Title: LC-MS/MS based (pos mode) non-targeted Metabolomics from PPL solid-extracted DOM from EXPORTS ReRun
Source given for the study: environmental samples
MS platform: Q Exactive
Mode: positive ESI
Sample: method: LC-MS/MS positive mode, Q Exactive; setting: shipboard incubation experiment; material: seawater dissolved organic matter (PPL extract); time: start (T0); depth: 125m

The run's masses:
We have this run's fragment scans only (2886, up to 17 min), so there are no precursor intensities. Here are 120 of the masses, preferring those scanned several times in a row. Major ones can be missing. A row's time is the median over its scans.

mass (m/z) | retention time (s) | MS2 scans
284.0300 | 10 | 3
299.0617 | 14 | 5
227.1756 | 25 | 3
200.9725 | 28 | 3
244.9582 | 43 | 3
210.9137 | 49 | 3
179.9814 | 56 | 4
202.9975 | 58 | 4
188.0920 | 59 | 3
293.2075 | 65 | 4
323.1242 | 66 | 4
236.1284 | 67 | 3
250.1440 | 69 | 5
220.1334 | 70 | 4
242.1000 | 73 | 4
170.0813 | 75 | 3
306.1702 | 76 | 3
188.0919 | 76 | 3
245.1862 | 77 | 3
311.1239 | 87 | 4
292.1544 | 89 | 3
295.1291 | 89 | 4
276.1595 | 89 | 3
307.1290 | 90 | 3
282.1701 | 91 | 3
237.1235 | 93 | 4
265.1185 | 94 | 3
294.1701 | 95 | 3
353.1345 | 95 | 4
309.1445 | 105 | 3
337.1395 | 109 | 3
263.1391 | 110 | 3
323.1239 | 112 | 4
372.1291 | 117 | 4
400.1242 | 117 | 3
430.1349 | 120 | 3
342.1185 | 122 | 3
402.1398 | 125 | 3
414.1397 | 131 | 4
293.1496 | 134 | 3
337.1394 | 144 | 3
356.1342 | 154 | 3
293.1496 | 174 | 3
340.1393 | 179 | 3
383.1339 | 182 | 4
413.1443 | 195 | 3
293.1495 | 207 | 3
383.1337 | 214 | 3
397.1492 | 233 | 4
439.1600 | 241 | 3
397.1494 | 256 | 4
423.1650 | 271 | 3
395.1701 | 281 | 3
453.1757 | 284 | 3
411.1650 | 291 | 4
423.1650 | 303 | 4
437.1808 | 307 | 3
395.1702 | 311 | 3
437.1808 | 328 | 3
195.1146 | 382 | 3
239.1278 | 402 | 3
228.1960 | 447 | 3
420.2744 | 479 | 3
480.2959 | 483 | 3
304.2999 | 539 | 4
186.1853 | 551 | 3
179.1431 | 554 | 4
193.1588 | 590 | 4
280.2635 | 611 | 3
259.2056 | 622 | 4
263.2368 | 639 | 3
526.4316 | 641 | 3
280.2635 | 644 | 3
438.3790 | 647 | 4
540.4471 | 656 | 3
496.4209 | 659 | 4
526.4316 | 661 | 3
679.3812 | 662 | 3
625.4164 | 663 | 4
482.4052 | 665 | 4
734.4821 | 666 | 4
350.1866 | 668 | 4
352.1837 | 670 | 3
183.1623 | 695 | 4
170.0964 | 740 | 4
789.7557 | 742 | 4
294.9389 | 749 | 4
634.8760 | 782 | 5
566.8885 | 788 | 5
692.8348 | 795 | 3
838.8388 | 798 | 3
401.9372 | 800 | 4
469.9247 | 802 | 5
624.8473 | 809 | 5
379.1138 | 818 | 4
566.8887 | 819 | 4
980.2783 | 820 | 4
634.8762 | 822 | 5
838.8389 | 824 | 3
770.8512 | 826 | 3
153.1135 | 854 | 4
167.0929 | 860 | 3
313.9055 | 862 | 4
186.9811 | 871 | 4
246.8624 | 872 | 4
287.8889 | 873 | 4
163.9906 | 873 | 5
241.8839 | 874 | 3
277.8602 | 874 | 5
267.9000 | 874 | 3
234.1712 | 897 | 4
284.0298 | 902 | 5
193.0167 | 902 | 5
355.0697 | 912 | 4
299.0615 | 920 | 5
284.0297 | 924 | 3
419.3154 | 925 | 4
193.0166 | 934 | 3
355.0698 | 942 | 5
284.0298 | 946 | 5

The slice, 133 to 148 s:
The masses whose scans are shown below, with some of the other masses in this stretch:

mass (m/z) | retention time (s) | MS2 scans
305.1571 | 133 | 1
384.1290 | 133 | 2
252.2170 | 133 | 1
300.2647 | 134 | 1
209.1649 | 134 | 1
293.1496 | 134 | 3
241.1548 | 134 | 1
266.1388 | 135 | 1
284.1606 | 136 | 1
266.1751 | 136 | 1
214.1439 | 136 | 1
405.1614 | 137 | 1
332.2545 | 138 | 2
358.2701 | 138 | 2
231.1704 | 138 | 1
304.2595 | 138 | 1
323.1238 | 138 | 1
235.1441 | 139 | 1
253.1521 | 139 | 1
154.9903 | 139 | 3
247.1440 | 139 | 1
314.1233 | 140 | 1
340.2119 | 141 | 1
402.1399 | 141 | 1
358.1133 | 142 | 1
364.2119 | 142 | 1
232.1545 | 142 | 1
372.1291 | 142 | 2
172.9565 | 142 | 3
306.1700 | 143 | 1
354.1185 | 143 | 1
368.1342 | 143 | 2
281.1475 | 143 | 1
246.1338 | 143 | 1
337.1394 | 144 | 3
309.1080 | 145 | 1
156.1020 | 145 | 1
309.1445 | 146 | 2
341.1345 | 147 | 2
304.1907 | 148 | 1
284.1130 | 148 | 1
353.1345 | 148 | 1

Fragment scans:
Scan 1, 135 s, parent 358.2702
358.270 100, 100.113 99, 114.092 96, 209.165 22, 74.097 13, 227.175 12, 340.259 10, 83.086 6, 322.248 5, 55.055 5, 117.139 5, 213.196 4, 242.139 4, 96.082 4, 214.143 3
Likely formula C18H35N3O4 ([M+H]+, ion C18H36N3O4+). Class: Fatty Acyls.
Assigned peaks:
- m/z 55.055 C4H7+
- m/z 74.097 C4H12N+
- m/z 83.086 C6H11+
- m/z 100.113 C6H14N+
- m/z 114.092 C6H12NO+
- m/z 117.139 C6H17N2+
- m/z 209.165 C12H21N2O+
- m/z 213.196 C12H25N2O+
- m/z 227.175 C12H23N2O2+
- m/z 242.139 C12H20NO4+
- m/z 340.259 C18H34N3O3+ (loss of H2O)
- m/z 358.270 C18H36N3O4+ precursor
Chance of each structure for C18H35N3O4 [M+H]+:
- 6-[6-(6-aminohexanoylamino)hexanoylamino]hexanoic acid, NCCCCCC(=O)NCCCCCC(=O)NCCCCCC(=O)O (0.06)
- NCCCCCCNC(=O)CCCCC(=O)NCCCCCC(=O)O (in silico) (0.05)
- other (0.89)

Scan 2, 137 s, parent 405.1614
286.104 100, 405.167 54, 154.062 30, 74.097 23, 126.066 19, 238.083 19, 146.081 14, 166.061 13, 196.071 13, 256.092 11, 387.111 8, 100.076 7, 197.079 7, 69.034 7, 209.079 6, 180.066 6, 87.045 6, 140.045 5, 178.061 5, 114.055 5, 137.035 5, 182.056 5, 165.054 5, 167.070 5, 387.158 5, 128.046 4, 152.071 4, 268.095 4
Small ions: 154.062 C6H8N3O2+, 146.081 C6H12NO3+, 126.066 C5H8N3O+, 114.055 C5H8NO2+, 100.076 C5H10NO+, 87.045 C4H7O2+, 69.034 C4H5O+.

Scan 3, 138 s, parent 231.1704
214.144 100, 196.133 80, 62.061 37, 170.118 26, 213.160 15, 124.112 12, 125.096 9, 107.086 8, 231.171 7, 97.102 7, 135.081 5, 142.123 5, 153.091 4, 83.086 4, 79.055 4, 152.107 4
Tentatively N'-(2-hydroxyethyl)nonanediamide, NC(=O)CCCCCCCC(=O)NCCO (C11H22N2O3, [M+H]+).
Assigned peaks:
- m/z 62.061 C2H8NO+
- m/z 97.102 C7H13+
- m/z 107.086 C8H11+
- m/z 124.112 C8H14N+
- m/z 125.096 C8H13O+
- m/z 135.081 C9H11O+
- m/z 142.123 C8H16NO+ (loss of C3H7NO2)
- m/z 170.118 C9H16NO2+ (loss of C2H7NO)
- m/z 196.133 C11H18NO2+ (loss of H2O + NH3)
- m/z 213.160 C11H21N2O2+ (loss of H2O)
- m/z 214.144 C11H20NO3+ (loss of NH3)
- m/z 231.171 C11H23N2O3+ precursor
Chance of each structure for C11H22N2O3 [M+H]+:
- N'-(2-hydroxyethyl)nonanediamide, NC(=O)CCCCCCCC(=O)NCCO (0.52)
- other (0.48)

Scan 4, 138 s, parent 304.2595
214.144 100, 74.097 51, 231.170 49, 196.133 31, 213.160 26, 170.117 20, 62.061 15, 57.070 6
Small ions: 74.097 C4H12N+, 57.070 C4H9+.

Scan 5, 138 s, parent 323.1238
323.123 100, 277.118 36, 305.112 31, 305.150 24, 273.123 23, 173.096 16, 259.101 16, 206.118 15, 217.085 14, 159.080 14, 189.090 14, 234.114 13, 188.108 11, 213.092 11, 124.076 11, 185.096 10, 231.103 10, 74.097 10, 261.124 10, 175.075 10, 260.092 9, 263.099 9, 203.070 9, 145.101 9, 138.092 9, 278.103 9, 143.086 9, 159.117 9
Losses from the precursor: CH3NO to 278.103, CH2O2 to 277.118. Small ions: 159.117 C12H15+, 145.101 C11H13+, 143.086 C11H11+, 138.092 C8H12NO+, 124.076 C7H10NO+.

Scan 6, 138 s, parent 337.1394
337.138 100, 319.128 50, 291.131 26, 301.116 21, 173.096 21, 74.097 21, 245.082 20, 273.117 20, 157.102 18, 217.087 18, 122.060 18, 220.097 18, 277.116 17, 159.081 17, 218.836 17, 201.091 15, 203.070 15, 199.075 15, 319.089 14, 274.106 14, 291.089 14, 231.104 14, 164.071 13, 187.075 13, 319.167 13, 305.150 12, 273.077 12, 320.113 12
Losses from the precursor: NH3 to 320.113. Small ions: 157.102 C12H13+, 122.060 C7H8NO+, 74.097 C4H12N+.

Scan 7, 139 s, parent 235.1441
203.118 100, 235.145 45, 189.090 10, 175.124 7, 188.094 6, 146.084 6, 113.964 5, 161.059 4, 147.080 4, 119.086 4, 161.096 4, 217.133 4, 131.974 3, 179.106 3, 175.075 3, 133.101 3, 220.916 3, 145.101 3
Composition C13H19N2O2+; not identified further.
Assigned peaks:
- m/z 119.086 C9H11+
- m/z 147.080 C10H11O+ (loss of C3H8N2O)
- m/z 161.059 C10H9O2+ (loss of C3H10N2)
- m/z 175.124 C11H15N2+ (loss of C2H4O2)
- m/z 203.118 C12H15N2O+ (loss of CH4O)
- m/z 235.145 C13H19N2O2+ precursor

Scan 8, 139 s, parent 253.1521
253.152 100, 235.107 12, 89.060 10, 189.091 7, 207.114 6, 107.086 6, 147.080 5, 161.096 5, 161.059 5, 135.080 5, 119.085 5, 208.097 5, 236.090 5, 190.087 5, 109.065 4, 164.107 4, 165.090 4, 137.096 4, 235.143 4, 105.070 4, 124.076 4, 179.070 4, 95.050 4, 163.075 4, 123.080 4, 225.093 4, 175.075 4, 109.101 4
Comes out with scan 3, and together they fit one molecule, C11H22N2O3, as [M+H]+ there and [M+Na]+ here. So this ion is probably C11H22N2NaO3+.
Assigned peaks:
- m/z 95.050 C6H7O+
- m/z 105.070 C8H9+
- m/z 107.086 C8H11+
- m/z 109.065 C7H9O+
- m/z 109.101 C8H13+
- m/z 119.085 C9H11+
- m/z 123.080 C8H11O+
- m/z 124.076 C7H10NO+
- m/z 135.080 C9H11O+
- m/z 137.096 C9H13O+
- m/z 147.080 C10H11O+
- m/z 161.096 C11H13O+
- m/z 164.107 C10H14NO+
- m/z 165.090 C10H13O2+
- m/z 235.143 C11H20N2NaO2+ (loss of H2O)
- m/z 253.152 C11H22N2NaO3+ precursor

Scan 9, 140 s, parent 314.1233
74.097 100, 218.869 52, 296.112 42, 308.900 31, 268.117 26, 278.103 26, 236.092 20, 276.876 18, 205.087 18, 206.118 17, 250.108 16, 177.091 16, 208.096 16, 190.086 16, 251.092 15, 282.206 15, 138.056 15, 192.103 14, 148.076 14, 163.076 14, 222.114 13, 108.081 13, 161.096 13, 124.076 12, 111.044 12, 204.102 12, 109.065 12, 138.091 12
Composition C14H20NO7+; not identified further. A better scan would help confirm this.
Assigned peaks:
- m/z 109.065 C7H9O+
- m/z 111.044 C6H7O2+
- m/z 161.096 C11H13O+
- m/z 163.076 C10H11O2+
- m/z 177.091 C11H13O2+
- m/z 190.086 C11H12NO2+
- m/z 192.103 C11H14NO2+
- m/z 204.102 C12H14NO2+
- m/z 205.087 C12H13O3+
- m/z 206.118 C12H16NO2+
- m/z 222.114 C12H16NO3+ (loss of C2H4O4)
- m/z 236.092 C12H14NO4+ (loss of C2H6O3)
- m/z 250.108 C13H16NO4+ (loss of CH2O2 + H2O)
- m/z 251.092 C13H15O5+ (loss of CH5NO2)
- m/z 278.103 C14H16NO5+ (loss of 2 H2O)

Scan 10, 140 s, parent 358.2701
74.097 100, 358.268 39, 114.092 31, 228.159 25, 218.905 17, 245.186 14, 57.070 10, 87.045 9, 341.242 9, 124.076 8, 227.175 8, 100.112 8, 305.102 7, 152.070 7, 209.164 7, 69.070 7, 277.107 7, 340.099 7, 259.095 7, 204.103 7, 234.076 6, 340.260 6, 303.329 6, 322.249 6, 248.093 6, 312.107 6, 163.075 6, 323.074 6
[M+H]+ of C18H35N3O4; a weak lead is 6-[6-(6-aminohexanoylamino)hexanoylamino]hexanoic acid, NCCCCCC(=O)NCCCCCC(=O)NCCCCCC(=O)O or something close to it.
Assigned peaks:
- m/z 57.070 C4H9+
- m/z 69.070 C5H9+
- m/z 74.097 C4H12N+
- m/z 87.045 C4H7O2+
- m/z 100.112 C6H14N+
- m/z 114.092 C6H12NO+
- m/z 124.076 C7H10NO+
- m/z 152.070 C8H10NO2+
- m/z 163.075 C10H11O2+
- m/z 245.186 C12H25N2O3+
- m/z 340.260 C18H34N3O3+ (loss of H2O)
- m/z 358.268 C18H36N3O4+ precursor
Chance of each structure for C18H35N3O4 [M+H]+:
- 6-[6-(6-aminohexanoylamino)hexanoylamino]hexanoic acid, NCCCCCC(=O)NCCCCCC(=O)NCCCCCC(=O)O (0.41)
- other (0.59)

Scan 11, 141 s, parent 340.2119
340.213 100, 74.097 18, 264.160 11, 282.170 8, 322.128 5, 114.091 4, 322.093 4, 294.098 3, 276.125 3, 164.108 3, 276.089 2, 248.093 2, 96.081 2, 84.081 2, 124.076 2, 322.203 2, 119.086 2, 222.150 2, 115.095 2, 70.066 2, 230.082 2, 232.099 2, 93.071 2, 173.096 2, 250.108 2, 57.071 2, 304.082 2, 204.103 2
Best ion formula, uncertain: C18H30NO5+.
Assigned peaks:
- m/z 57.071 C4H9+
- m/z 70.066 C4H8N+
- m/z 74.097 C4H12N+
- m/z 84.081 C5H10N+
- m/z 93.071 C7H9+
- m/z 96.081 C6H10N+
- m/z 114.091 C6H12NO+
- m/z 119.086 C9H11+
- m/z 124.076 C7H10NO+
- m/z 164.108 C10H14NO+
- m/z 173.096 C12H13O+
- m/z 222.150 C13H20NO2+
- m/z 264.160 C15H22NO3+ (loss of C3H8O2)
- m/z 322.203 C18H28NO4+ (loss of H2O)
- m/z 340.213 C18H30NO5+ precursor

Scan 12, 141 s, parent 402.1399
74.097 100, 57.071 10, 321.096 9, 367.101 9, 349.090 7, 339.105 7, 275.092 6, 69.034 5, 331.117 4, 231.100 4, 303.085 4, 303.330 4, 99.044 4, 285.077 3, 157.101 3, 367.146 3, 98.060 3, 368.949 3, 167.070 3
Best ion formula, uncertain: C17H24NO10+. This ion alone may not settle the call.
Assigned peaks:
- m/z 57.071 C4H9+
- m/z 69.034 C4H5O+
- m/z 74.097 C4H12N+
- m/z 275.092 C15H15O5+

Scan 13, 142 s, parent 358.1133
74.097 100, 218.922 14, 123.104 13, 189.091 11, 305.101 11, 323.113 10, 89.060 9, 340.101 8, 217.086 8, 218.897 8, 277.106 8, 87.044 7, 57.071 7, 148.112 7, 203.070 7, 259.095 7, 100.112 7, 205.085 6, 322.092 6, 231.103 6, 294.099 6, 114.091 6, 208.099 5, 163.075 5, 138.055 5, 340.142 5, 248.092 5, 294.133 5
Best ion formula, uncertain: C15H20NO9+. A better scan would help confirm this.
Assigned peaks:
- m/z 57.071 C4H9+
- m/z 74.097 C4H12N+
- m/z 87.044 C4H7O2+
- m/z 89.060 C4H9O2+
- m/z 100.112 C6H14N+
- m/z 114.091 C6H12NO+
- m/z 138.055 C7H8NO2+
- m/z 148.112 C10H14N+
- m/z 163.075 C10H11O2+
- m/z 189.091 C12H13O2+
- m/z 203.070 C12H11O3+
- m/z 217.086 C13H13O3+
- m/z 231.103 C14H15O3+
- m/z 248.092 C13H14NO4+

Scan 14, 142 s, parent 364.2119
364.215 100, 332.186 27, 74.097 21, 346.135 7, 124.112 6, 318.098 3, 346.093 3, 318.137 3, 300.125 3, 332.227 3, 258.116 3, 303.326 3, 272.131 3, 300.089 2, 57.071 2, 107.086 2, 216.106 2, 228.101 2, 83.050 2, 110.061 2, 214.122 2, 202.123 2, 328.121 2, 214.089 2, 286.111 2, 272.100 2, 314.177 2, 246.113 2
Best ion formula, uncertain: C20H30NO5+.
Assigned peaks:
- m/z 57.071 C4H9+
- m/z 74.097 C4H12N+
- m/z 83.050 C5H7O+
- m/z 107.086 C8H11+
- m/z 110.061 C6H8NO+
- m/z 124.112 C8H14N+
- m/z 202.123 C13H16NO+
- m/z 246.113 C14H16NO3+
- m/z 314.177 C19H24NO3+
- m/z 332.186 C19H26NO4+ (loss of CH4O)
- m/z 364.215 C20H30NO5+ precursor

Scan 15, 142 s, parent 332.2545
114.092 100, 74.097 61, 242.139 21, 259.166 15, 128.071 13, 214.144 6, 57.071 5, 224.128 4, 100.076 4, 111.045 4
Best ion formula, uncertain: C16H34N3O4+.
Assigned peaks:
- m/z 57.071 C4H9+
- m/z 74.097 C4H12N+
- m/z 114.092 C6H12NO+
- m/z 128.071 C6H10NO2+
- m/z 214.144 C11H20NO3+
- m/z 259.166 C12H23N2O4+ (loss of C4H11N)

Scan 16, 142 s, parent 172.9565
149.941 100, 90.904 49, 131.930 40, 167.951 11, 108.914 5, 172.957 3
Likely inorganic or metal-containing ion.

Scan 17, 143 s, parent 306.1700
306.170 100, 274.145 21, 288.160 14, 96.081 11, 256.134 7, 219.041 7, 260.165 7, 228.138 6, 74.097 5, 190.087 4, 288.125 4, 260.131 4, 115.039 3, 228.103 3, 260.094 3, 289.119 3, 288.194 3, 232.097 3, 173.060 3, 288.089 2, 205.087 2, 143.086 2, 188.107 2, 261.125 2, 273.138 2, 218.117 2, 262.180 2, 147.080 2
Likely formula C17H23NO4 ([M+H]+, ion C17H24NO4+).
Assigned peaks:
- m/z 74.097 C4H12N+
- m/z 96.081 C6H10N+
- m/z 115.039 C5H7O3+
- m/z 143.086 C11H11+
- m/z 147.080 C10H11O+
- m/z 173.060 C11H9O2+
- m/z 188.107 C12H14NO+
- m/z 190.087 C11H12NO2+
- m/z 205.087 C12H13O3+
- m/z 228.103 C14H14NO2+
- m/z 228.138 C15H18NO+ (loss of C2H6O3)
- m/z 232.097 C13H14NO3+ (loss of C4H10O)
- m/z 256.134 C16H18NO2+
- m/z 260.165 C16H22NO2+ (loss of CH2O2)
- m/z 262.180 C16H24NO2+ (loss of CO2)
- m/z 274.145 C16H20NO3+ (loss of CH4O)
- m/z 288.160 C17H22NO3+ (loss of H2O)
- m/z 306.170 C17H24NO4+ precursor

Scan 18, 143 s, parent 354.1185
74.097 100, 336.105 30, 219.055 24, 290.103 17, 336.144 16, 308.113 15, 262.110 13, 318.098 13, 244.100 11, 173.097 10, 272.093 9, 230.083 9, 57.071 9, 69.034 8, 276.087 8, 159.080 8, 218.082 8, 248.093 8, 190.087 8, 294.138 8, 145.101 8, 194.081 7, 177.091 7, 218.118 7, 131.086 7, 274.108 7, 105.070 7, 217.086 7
Best ion formula, uncertain: C16H20NO8+.
Assigned peaks:
- m/z 57.071 C4H9+
- m/z 69.034 C4H5O+
- m/z 74.097 C4H12N+
- m/z 105.070 C8H9+
- m/z 131.086 C10H11+
- m/z 145.101 C11H13+
- m/z 159.080 C11H11O+
- m/z 173.097 C12H13O+
- m/z 177.091 C11H13O2+
- m/z 190.087 C11H12NO2+
- m/z 194.081 C10H12NO3+
- m/z 217.086 C13H13O3+
- m/z 218.082 C12H12NO3+
- m/z 218.118 C13H16NO2+
- m/z 248.093 C13H14NO4+
- m/z 272.093 C15H14NO4+
- m/z 274.108 C15H16NO4+ (loss of CH4O4)
- m/z 276.087 C14H14NO5+ (loss of C2H6O3)
- m/z 290.103 C15H16NO5+ (loss of CH2O2 + H2O)
- m/z 308.113 C15H18NO6+ (loss of CH2O2)
- m/z 318.098 C16H16NO6+ (loss of 2 H2O)

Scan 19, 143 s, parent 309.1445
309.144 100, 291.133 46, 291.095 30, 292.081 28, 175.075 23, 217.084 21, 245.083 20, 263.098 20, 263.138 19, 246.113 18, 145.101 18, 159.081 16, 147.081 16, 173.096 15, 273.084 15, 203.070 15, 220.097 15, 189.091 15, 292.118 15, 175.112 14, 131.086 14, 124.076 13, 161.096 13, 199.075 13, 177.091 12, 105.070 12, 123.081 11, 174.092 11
Composition C15H21N2O5+; not identified further. A better scan would help confirm this.
Assigned peaks:
- m/z 105.070 C8H9+
- m/z 123.081 C8H11O+
- m/z 124.076 C7H10NO+
- m/z 131.086 C10H11+
- m/z 145.101 C11H13+
- m/z 147.081 C10H11O+
- m/z 159.081 C11H11O+
- m/z 161.096 C11H13O+
- m/z 173.096 C12H13O+
- m/z 174.092 C11H12NO+
- m/z 175.075 C11H11O2+
- m/z 175.112 C12H15O+
- m/z 177.091 C11H13O2+
- m/z 189.091 C12H13O2+
- m/z 203.070 C12H11O3+
- m/z 220.097 C12H14NO3+ (loss of C3H7NO2)
- m/z 246.113 C14H16NO3+ (loss of CH5NO2)
- m/z 292.118 C15H18NO5+ (loss of NH3)
- m/z 309.144 C15H21N2O5+ precursor

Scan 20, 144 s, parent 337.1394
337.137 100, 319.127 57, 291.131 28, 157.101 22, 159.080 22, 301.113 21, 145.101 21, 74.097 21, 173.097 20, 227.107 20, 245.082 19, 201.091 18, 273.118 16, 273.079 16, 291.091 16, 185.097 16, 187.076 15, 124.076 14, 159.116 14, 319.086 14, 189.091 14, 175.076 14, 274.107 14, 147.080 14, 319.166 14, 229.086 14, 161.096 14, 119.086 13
Small ions: 157.101 C12H13+, 145.101 C11H13+, 124.076 C7H10NO+, 119.086 C9H11+, 74.097 C4H12N+.

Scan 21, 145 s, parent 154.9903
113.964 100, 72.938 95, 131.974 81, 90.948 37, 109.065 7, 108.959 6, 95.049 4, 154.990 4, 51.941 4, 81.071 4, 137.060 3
Likely inorganic or metal-containing ion.

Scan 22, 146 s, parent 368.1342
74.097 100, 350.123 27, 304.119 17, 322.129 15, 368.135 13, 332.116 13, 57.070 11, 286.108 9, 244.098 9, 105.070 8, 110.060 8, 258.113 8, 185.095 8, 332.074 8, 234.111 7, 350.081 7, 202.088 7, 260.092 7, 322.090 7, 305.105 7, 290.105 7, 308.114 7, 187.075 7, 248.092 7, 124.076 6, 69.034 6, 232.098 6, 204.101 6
Likely formula C17H21NO8 ([M+H]+, ion C17H22NO8+).
Assigned peaks:
- m/z 57.070 C4H9+
- m/z 69.034 C4H5O+
- m/z 74.097 C4H12N+
- m/z 105.070 C8H9+
- m/z 110.060 C6H8NO+
- m/z 124.076 C7H10NO+
- m/z 187.075 C12H11O2+
- m/z 232.098 C13H14NO3+
- m/z 244.098 C14H14NO3+
- m/z 248.092 C13H14NO4+
- m/z 258.113 C15H16NO3+
- m/z 260.092 C14H14NO4+
- m/z 286.108 C16H16NO4+
- m/z 304.119 C16H18NO5+ (loss of CH2O2 + H2O)
- m/z 308.114 C15H18NO6+ (loss of C2H4O2)
- m/z 322.129 C16H20NO6+ (loss of CH2O2)
- m/z 350.123 C17H20NO7+ (loss of H2O)
- m/z 368.135 C17H22NO8+ precursor

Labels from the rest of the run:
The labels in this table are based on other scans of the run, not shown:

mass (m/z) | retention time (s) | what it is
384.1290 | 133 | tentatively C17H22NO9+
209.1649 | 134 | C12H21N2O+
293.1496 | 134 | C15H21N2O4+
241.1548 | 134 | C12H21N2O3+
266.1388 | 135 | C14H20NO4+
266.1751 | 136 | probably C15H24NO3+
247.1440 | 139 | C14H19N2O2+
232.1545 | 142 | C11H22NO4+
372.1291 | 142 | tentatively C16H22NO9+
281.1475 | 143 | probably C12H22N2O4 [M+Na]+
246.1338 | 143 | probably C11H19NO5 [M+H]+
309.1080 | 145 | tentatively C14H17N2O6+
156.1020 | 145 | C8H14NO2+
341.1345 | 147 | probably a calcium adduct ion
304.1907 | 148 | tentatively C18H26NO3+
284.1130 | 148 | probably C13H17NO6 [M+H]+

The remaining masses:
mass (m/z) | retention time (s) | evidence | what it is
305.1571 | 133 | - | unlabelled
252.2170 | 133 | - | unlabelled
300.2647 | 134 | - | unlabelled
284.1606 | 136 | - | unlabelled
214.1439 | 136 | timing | probably [M+H-NH3]+ of the molecule that gives 231.1704 (tentatively N'-(2-hydroxyethyl)nonanediamide)
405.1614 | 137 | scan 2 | unlabelled
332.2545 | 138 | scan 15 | tentatively C16H34N3O4+
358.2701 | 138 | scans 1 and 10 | tentatively 6-[6-(6-aminohexanoylamino)hexanoylamino]hexanoic acid or an isomer, C18H35N3O4 [M+H]+, usually a lab contaminant
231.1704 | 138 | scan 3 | tentatively N'-(2-hydroxyethyl)nonanediamide, C11H22N2O3 [M+H]+
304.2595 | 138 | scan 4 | unlabelled
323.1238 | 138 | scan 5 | unlabelled
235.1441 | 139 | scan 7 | C13H19N2O2+
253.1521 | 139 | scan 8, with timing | probably [M+Na]+ of the molecule that gives 231.1704 (tentatively N'-(2-hydroxyethyl)nonanediamide)
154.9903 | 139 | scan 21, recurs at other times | probably an inorganic or metal-containing ion (perhaps background, or a peak's tail)
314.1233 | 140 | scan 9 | probably C14H20NO7+
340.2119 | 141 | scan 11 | tentatively C18H30NO5+
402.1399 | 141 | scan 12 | tentatively C17H24NO10+
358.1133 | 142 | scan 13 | tentatively C15H20NO9+
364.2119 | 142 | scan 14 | tentatively C20H30NO5+
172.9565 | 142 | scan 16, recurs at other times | probably an inorganic or metal-containing ion (perhaps background, or a peak's tail)
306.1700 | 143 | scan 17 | probably C17H23NO4 [M+H]+
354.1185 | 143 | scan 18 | tentatively C16H20NO8+
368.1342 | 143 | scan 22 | probably C17H21NO8 [M+H]+
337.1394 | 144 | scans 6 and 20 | unlabelled
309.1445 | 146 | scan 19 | probably C15H21N2O5+
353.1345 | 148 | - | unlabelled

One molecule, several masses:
- At 138 s, 3 masses probably come from one molecule, tentatively N'-(2-hydroxyethyl)nonanediamide (C11H22N2O3): 231.1704 [M+H]+, 253.1521 [M+Na]+ and 214.1439 [M+H-NH3]+.